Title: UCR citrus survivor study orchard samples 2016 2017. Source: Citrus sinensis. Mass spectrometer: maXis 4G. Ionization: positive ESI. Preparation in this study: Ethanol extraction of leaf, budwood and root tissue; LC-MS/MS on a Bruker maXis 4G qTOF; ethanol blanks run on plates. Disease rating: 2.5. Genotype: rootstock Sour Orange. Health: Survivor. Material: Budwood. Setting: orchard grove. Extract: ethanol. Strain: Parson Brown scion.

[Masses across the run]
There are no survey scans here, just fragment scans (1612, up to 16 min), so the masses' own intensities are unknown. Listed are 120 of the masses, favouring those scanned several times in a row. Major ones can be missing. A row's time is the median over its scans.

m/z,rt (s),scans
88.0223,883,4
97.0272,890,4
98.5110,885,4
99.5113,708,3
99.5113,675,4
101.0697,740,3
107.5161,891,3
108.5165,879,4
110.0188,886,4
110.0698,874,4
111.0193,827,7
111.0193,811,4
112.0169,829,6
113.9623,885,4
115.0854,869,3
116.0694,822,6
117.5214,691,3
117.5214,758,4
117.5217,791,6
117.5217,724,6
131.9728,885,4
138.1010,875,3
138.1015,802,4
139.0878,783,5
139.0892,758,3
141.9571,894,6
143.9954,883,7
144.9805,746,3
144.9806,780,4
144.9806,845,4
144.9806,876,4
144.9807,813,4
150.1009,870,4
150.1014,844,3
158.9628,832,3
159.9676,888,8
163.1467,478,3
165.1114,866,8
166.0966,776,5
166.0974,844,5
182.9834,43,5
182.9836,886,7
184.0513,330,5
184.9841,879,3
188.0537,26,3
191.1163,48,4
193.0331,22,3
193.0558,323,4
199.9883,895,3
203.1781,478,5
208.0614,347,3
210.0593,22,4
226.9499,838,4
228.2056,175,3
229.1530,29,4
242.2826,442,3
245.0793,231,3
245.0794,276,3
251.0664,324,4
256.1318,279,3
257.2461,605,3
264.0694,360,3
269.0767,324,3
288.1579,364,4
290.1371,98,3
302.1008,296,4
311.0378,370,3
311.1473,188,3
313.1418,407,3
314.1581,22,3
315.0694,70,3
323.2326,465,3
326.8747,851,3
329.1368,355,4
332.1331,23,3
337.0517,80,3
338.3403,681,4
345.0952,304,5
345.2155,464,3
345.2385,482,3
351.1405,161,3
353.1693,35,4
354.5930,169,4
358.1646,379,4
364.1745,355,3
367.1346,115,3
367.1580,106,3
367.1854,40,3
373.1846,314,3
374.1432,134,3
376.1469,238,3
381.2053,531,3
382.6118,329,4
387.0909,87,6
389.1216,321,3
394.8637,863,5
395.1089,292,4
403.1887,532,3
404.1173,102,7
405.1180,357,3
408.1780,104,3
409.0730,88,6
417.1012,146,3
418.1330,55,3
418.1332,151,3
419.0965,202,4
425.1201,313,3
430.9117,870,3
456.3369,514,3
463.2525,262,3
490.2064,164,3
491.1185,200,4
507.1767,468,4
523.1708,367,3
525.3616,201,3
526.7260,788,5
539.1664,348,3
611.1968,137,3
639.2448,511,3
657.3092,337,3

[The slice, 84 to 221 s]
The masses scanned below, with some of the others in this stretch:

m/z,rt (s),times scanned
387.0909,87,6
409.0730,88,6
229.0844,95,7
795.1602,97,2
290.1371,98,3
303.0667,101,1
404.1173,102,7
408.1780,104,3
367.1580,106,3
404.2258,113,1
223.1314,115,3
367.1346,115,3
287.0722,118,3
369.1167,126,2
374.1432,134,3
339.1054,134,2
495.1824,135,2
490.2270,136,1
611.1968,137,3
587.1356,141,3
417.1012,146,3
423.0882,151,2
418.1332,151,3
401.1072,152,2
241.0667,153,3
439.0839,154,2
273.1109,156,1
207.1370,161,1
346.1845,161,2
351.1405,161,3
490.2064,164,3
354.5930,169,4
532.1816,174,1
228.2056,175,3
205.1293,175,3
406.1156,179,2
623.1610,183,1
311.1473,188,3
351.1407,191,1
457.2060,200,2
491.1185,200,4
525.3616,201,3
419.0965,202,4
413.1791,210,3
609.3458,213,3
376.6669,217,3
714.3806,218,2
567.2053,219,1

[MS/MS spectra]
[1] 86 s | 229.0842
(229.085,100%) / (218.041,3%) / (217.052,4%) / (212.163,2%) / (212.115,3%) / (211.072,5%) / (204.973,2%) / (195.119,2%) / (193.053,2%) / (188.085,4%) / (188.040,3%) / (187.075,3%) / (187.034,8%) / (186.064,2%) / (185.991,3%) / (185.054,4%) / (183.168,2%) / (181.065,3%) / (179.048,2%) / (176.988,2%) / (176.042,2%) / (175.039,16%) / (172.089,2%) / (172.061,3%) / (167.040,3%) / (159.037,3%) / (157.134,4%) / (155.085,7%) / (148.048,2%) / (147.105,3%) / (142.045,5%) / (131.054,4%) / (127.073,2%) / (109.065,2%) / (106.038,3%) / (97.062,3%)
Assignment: The ion is C14H13O3+.

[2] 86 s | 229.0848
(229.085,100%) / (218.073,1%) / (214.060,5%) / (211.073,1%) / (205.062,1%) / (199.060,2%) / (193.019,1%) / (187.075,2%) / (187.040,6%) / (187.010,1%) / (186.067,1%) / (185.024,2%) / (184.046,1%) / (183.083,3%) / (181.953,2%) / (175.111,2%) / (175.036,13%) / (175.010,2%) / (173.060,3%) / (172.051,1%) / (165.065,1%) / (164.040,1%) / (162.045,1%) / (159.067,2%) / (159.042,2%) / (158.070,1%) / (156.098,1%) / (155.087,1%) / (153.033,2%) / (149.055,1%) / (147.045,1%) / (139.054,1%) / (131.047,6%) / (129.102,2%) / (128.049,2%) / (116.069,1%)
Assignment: Losses from the precursor: H2O to 211.073, C2H2O to 187.075. Formula: undetermined. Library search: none.

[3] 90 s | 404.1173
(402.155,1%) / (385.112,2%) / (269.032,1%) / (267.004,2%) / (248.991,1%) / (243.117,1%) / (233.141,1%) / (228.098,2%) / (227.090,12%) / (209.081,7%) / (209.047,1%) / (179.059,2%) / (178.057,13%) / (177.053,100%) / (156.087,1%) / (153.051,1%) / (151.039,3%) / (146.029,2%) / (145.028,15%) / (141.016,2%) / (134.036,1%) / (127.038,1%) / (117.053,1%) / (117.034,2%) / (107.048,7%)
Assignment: Likely O-Feruloylgalactaric acid, COc1cc(C=CC(=O)OC(C(=O)O)C(O)C(O)C(O)C(=O)O)ccc1O (C16H18O11, [M+NH4]+). (p = 0.79).
Structure candidates for C16H18O11 [M+NH4]+, most likely first: O-Feruloylgalactaric acid, COc1cc(C=CC(=O)OC(C(=O)O)C(O)C(O)C(O)C(=O)O)ccc1O (0.79); none of these (0.21)
Peak formulas, by exact mass: m/z 227.090 C11H15O5+; m/z 209.081 C11H13O4+; m/z 177.053 C10H9O3+ feruloyl acylium; m/z 145.028 C9H5O2+; m/z 107.048 C7H7O+

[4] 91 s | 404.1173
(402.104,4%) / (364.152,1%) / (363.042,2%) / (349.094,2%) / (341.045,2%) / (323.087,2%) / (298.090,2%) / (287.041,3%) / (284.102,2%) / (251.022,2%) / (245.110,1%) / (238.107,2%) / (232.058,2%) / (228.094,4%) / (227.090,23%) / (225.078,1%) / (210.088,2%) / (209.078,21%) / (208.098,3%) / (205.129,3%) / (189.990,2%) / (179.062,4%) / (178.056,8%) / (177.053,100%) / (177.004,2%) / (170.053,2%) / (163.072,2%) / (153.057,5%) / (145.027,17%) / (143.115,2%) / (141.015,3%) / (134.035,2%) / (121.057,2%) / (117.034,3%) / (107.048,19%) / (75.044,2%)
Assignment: Best ion formula, uncertain: C16H22NO11+. This ion alone may not settle the call. (p = 0.81).
Peak formulas, by exact mass: m/z 227.090 C11H15O5+; m/z 209.078 C11H13O4+; m/z 177.053 C10H9O3+; m/z 145.027 C9H5O2+; m/z 107.048 C7H7O+

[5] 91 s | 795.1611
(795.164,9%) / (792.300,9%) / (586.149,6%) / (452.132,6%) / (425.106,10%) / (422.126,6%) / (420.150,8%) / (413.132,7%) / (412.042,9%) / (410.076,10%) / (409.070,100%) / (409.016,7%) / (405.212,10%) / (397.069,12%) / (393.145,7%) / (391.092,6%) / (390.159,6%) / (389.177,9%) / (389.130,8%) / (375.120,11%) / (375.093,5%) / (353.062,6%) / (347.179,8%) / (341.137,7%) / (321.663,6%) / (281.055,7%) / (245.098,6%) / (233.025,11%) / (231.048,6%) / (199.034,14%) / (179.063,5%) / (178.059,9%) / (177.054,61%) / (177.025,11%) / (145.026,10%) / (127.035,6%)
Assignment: Elutes with scan 3, and together they fit one molecule, C16H18O11, as [M+NH4]+ there and [2M+Na]+ here. Tentatively O-Feruloylgalactaric acid, COc1cc(C=CC(=O)OC(C(=O)O)C(O)C(O)C(O)C(=O)O)ccc1O (C16H18O11, [2M+Na]+). This ion alone may not settle the call. (p = 0.61).
Peak formulas, by exact mass: m/z 341.137 C20H21O5+; m/z 281.055 C18H10NaO2+; m/z 233.025 C6H10NaO8+; m/z 231.048 C9H11O7+; m/z 199.034 C10H8NaO3+; m/z 177.054 C10H9O3+; m/z 127.035 C4H8NaO3+

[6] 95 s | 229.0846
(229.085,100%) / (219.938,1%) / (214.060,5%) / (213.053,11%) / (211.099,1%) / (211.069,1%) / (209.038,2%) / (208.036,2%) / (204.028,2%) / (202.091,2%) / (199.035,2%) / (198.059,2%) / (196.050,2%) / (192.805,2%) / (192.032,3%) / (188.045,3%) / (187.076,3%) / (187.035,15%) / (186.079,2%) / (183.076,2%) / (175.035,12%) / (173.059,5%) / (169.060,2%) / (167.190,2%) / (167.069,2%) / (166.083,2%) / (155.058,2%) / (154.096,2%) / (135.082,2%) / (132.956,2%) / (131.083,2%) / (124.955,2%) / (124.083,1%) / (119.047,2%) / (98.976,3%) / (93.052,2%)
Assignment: The ion is C14H13O3+.

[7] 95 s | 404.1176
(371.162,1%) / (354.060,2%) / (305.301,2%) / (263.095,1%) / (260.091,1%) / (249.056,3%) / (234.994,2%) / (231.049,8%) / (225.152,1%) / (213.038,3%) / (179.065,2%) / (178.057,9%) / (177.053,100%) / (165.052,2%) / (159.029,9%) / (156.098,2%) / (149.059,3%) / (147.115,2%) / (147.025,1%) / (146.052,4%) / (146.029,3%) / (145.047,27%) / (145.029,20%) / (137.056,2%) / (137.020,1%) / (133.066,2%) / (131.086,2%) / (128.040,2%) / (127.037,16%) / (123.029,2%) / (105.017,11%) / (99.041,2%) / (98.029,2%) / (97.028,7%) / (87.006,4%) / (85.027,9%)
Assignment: Likely O-Feruloylgalactaric acid, COc1cc(C=CC(=O)OC(C(=O)O)C(O)C(O)C(O)C(=O)O)ccc1O (C16H18O11, [M+NH4]+). (p = 0.79). Likely class: Organooxygen compounds. This ion alone may not settle the call.
Peak formulas, by exact mass: m/z 231.049 C9H11O7+; m/z 177.053 C10H9O3+ feruloyl acylium; m/z 159.029 C6H7O5+; m/z 145.047 C6H9O4+; m/z 145.029 C9H5O2+; m/z 127.037 C6H7O3+; m/z 105.017 C3H5O4+; m/z 97.028 C5H5O2+; m/z 85.027 C4H5O2+

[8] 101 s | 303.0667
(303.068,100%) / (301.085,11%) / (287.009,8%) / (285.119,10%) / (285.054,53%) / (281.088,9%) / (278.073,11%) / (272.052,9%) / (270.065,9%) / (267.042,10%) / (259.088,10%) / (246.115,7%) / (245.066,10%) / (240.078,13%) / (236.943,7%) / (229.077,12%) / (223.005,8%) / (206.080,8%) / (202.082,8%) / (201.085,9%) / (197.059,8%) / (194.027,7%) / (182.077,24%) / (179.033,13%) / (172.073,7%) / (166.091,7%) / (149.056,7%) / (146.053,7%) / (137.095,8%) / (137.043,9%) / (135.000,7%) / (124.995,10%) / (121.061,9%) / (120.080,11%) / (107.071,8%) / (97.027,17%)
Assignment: Losses from the precursor: H2O to 285.054. Low-mass fragments fit 120.080 C8H10N+. Commonly read as 120.080 (phenylalanine immonium), though other structures fit. Formula: undetermined. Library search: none.

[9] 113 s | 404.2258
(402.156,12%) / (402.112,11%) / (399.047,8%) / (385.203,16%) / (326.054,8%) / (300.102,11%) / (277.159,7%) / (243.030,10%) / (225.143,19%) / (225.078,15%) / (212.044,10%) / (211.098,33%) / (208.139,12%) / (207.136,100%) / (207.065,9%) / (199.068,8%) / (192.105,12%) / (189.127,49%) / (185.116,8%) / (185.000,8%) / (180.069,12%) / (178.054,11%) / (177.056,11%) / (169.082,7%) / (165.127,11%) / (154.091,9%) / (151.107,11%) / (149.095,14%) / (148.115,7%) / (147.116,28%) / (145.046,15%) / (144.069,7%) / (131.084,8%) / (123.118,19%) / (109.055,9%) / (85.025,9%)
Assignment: The ion is C19H34NO8+. (p = 0.95).
Peak formulas, by exact mass: m/z 207.136 C13H19O2+; m/z 189.127 C13H17O+; m/z 185.116 C10H17O3+; m/z 165.127 C11H17O+; m/z 149.095 C10H13O+; m/z 147.116 C11H15+; m/z 131.084 C10H11+

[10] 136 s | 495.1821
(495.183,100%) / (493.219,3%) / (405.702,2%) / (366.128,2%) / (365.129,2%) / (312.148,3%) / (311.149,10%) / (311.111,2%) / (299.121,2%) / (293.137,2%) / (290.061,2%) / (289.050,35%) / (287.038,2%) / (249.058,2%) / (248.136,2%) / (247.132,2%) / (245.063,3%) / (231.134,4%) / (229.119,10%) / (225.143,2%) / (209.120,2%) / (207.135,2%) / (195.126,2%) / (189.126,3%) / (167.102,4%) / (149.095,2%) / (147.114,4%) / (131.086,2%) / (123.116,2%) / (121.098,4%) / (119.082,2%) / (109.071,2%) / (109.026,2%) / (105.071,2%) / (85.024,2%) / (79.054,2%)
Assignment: C22H32NaO11+; most likely C22H32O11 as [M+Na]+. No structure assigned. (p = 0.94).
Peak formulas, by exact mass: m/z 495.183 precursor; m/z 311.149 C16H23O6+; m/z 311.111 C15H19O7+; m/z 299.121 C16H20NaO4+; m/z 293.137 C16H21O5+; m/z 289.050 C9H14NaO9+; m/z 287.038 C11H11O9+; m/z 247.132 C15H19O3+; m/z 231.134 C13H20NaO2+; m/z 225.143 C11H22NaO3+; m/z 189.126 C13H17O+; m/z 167.102 C8H16NaO2+; m/z 149.095 C10H13O+; m/z 123.116 C9H15+; m/z 85.024 C2H6NaO2+; m/z 79.054 C6H7+

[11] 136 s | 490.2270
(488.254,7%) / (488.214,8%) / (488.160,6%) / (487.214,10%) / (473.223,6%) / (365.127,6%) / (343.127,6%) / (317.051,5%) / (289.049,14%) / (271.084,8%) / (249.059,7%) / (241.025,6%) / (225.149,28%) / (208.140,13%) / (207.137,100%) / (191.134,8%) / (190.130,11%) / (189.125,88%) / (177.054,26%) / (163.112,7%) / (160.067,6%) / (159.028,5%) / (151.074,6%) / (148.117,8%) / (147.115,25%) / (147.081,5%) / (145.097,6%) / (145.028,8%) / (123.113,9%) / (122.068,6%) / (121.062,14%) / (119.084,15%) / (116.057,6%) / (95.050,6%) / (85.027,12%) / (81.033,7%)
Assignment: Appears at about the same time as scan 10, and the two masses fit one molecule, C22H32O11, as [M+Na]+ there and [M+NH4]+ here. So this ion is probably C22H36NO11+.
Peak formulas, by exact mass: m/z 317.051 C12H13O10+; m/z 249.059 C9H13O8+; m/z 207.137 C13H19O2+; m/z 189.125 C13H17O+; m/z 177.054 C10H9O3+; m/z 159.028 C6H7O5+; m/z 151.074 C9H11O2+; m/z 147.115 C11H15+; m/z 145.028 C9H5O2+; m/z 119.084 C9H11+; m/z 95.050 C6H7O+; m/z 85.027 C4H5O2+; m/z 81.033 C5H5O+

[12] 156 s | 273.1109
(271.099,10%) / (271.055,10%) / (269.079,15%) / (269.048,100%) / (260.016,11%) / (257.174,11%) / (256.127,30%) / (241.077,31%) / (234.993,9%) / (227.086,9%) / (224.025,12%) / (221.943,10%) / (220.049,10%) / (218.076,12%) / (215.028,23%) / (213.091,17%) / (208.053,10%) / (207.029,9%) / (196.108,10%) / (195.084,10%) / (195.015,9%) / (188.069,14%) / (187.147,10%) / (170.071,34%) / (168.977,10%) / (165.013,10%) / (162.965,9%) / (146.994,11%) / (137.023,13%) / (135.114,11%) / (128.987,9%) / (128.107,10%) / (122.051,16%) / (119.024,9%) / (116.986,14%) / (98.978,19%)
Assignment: Best ion formula, uncertain: C16H17O4+. The call may need more than this one scan. Some main peaks are unassigned, so the spectrum may be mixed.

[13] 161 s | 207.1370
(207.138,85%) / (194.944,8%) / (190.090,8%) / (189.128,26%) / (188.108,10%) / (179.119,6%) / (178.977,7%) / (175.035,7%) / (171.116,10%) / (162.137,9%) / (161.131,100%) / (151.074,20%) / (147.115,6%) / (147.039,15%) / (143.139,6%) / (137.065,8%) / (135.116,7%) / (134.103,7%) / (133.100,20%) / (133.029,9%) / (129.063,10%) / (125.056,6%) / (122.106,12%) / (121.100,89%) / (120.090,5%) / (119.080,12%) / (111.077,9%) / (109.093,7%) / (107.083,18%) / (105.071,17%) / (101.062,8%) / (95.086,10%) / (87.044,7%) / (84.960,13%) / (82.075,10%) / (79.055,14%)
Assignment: The ion is C13H19O2+. (p = 1.00).
Peak formulas, by exact mass: m/z 207.138 precursor; m/z 171.116 C13H15+ (loss of 2 H2O); m/z 161.131 C12H17+ (loss of CH2O2); m/z 151.074 C9H11O2+ (loss of C4H8); m/z 147.115 C11H15+ (loss of C2H4O2); m/z 135.116 C10H15+ (loss of C3H4O2); m/z 133.100 C10H13+ (loss of C3H6O2); m/z 121.100 C9H13+ (loss of C4H6O2); m/z 107.083 C8H11+; m/z 95.086 C7H11+; m/z 87.044 C4H7O2+

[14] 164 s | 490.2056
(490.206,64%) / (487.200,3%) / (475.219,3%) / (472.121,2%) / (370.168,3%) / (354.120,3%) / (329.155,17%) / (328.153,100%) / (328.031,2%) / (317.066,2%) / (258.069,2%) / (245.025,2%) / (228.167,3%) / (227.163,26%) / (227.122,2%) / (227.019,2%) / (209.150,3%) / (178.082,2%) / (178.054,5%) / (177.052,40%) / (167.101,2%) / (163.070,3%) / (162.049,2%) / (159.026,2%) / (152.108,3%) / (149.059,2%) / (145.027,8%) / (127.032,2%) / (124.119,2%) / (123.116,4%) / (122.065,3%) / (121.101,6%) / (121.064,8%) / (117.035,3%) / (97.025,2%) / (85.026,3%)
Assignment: C25H32NO9+; most likely C25H31NO9 as [M+H]+. No structure assigned. (p = 0.94).
Peak formulas, by exact mass: m/z 490.206 precursor; m/z 328.153 C19H22NO4+; m/z 227.163 C13H23O3+; m/z 177.052 C10H9O3+; m/z 145.027 C9H5O2+; m/z 121.101 C9H13+; m/z 121.064 C8H9O+

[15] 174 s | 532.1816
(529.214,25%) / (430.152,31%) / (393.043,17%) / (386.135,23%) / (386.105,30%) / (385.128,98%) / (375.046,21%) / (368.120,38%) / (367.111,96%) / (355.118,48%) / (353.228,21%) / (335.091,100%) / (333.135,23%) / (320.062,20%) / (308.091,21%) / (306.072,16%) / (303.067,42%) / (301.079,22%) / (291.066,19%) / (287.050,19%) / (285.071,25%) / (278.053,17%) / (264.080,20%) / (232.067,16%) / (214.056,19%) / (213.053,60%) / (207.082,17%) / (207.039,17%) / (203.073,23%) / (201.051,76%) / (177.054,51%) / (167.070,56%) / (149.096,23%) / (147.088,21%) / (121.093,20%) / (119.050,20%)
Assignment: Best ion formula, uncertain: C26H30NO11+. A better scan would help confirm this. (p = 0.80).
Peak formulas, by exact mass: m/z 393.043 C17H13O11+; m/z 386.135 C24H20NO4+; m/z 386.105 C16H20NO10+; m/z 367.111 C21H19O6+; m/z 335.091 C20H15O5+; m/z 308.091 C18H14NO4+; m/z 306.072 C18H12NO4+; m/z 303.067 C12H15O9+; m/z 287.050 C15H11O6+; m/z 285.071 C16H13O5+; m/z 213.053 C13H9O3+; m/z 177.054 C10H9O3+; m/z 167.070 C9H11O3+; m/z 149.096 C10H13O+

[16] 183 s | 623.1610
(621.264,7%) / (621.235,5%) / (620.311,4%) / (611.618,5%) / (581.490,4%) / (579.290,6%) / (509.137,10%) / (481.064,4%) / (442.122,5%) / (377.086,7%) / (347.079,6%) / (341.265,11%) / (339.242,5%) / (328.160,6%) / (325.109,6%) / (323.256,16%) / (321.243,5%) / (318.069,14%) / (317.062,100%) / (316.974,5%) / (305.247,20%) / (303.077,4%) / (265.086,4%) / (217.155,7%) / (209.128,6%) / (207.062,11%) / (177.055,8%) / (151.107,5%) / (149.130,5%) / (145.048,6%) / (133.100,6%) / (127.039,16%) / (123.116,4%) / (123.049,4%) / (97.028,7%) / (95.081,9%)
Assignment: Best ion formula, uncertain: C28H31O16+. (p = 0.59).
Peak formulas, by exact mass: m/z 509.137 C27H25O10+; m/z 377.086 C18H17O9+; m/z 347.079 C10H19O13+; m/z 325.109 C12H21O10+; m/z 317.062 C16H13O7+; m/z 265.086 C17H13O3+; m/z 217.155 C15H21O+; m/z 207.062 C11H11O4+; m/z 145.048 C6H9O4+; m/z 133.100 C10H13+; m/z 127.039 C6H7O3+; m/z 123.116 C9H15+; m/z 97.028 C5H5O2+

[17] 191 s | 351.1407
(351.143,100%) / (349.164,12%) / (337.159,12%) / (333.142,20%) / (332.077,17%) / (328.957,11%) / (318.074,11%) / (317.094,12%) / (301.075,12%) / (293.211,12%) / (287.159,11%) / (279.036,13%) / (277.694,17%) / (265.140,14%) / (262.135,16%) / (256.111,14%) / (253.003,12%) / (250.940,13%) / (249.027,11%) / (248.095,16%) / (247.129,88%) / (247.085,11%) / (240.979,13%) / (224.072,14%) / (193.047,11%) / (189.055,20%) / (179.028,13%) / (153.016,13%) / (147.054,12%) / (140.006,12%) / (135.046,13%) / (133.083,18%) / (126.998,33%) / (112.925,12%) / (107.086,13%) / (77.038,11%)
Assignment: Losses from the precursor: C3H2O3 to 265.140. Low-mass fragments fit 107.086 C8H11+. Formula: undetermined. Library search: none.

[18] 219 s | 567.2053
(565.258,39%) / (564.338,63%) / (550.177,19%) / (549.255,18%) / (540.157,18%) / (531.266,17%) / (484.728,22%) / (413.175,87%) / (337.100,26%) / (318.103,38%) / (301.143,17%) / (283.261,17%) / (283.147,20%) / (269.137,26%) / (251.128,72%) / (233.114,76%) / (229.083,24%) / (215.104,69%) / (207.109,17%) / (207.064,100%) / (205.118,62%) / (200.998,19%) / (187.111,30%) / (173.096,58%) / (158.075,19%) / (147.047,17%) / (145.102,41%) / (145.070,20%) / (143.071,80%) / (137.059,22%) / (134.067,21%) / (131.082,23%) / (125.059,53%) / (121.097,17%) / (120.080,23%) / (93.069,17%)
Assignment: Losses from the precursor: NH3 to 550.177. Low-mass fragments fit 120.080 C8H10N+, 93.069 C7H9+. Commonly read as 120.080 (phenylalanine immonium), though other structures fit. Formula candidates: C28H31N4O9+, score 0.12. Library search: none.

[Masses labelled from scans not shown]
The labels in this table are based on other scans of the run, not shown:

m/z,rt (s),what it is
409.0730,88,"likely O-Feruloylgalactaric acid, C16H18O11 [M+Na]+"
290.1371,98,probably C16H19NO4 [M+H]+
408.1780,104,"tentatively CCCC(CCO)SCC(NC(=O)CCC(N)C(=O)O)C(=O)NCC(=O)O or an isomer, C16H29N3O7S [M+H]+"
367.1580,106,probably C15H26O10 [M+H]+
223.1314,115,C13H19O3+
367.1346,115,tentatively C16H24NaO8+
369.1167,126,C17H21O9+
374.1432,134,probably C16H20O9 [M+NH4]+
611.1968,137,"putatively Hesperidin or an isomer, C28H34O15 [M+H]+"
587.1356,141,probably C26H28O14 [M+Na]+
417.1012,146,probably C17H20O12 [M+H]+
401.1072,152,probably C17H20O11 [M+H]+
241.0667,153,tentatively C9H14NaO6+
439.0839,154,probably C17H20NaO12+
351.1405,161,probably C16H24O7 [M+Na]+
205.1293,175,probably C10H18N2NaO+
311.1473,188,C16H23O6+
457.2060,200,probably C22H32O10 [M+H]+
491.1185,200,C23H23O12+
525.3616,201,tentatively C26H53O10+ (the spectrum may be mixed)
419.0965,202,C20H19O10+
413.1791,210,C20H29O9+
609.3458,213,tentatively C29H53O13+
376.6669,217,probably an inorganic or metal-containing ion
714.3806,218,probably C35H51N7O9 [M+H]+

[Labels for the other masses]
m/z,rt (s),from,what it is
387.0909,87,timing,probably [M+H]+ of the molecule that gives 409.0730 (likely O-Feruloylgalactaric acid)
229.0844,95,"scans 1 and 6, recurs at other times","probably C14H13O3+ (perhaps background, or a peak's tail)"
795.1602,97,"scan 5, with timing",probably [2M+Na]+ of the molecule that gives 404.1173 (likely O-Feruloylgalactaric acid)
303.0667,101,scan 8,unknown
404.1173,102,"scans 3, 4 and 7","likely O-Feruloylgalactaric acid, C16H18O11 [M+NH4]+"
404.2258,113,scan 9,C19H34NO8+
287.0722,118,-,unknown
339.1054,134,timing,probably [M+H-H2O]+ of the molecule that gives 374.1432 (C16H20O9)
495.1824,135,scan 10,probably C22H32O11 [M+Na]+
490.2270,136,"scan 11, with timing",probably [M+NH4]+ of the molecule that gives 495.1824 (C22H32O11)
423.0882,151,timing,probably [M+Na]+ of the molecule that gives 401.1072 (C17H20O11)
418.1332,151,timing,probably [M+NH4]+ of the molecule that gives 401.1072 (C17H20O11)
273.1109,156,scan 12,tentatively C16H17O4+ (the spectrum may be mixed)
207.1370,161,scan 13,C13H19O2+
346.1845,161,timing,probably [M+NH4]+ of the molecule that gives 351.1405 (C16H24O7)
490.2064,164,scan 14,probably C25H31NO9 [M+H]+
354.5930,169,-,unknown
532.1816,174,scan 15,tentatively C26H30NO11+
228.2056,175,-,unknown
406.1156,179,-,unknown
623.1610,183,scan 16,tentatively C28H31O16+
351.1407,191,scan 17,unknown
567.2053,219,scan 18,unknown

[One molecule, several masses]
- At 88 s, 2 masses probably come from one molecule, likely O-Feruloylgalactaric acid (C16H18O11): 409.0730 [M+Na]+ and 387.0909 [M+H]+.
- At 102 s, 2 masses probably come from one molecule, likely O-Feruloylgalactaric acid (C16H18O11): 404.1173 [M+NH4]+ and 795.1602 [2M+Na]+.
- At 134 s, 2 masses probably come from one molecule, C16H20O9: 374.1432 [M+NH4]+ and 339.1054 [M+H-H2O]+.
- At 135 s, 2 masses probably come from one molecule, C22H32O11: 495.1824 [M+Na]+ and 490.2270 [M+NH4]+.
- At 152 s, 3 masses probably come from one molecule, C17H20O11: 401.1072 [M+H]+, 423.0882 [M+Na]+ and 418.1332 [M+NH4]+.
- At 161 s, 2 masses probably come from one molecule, C16H24O7: 351.1405 [M+Na]+ and 346.1845 [M+NH4]+.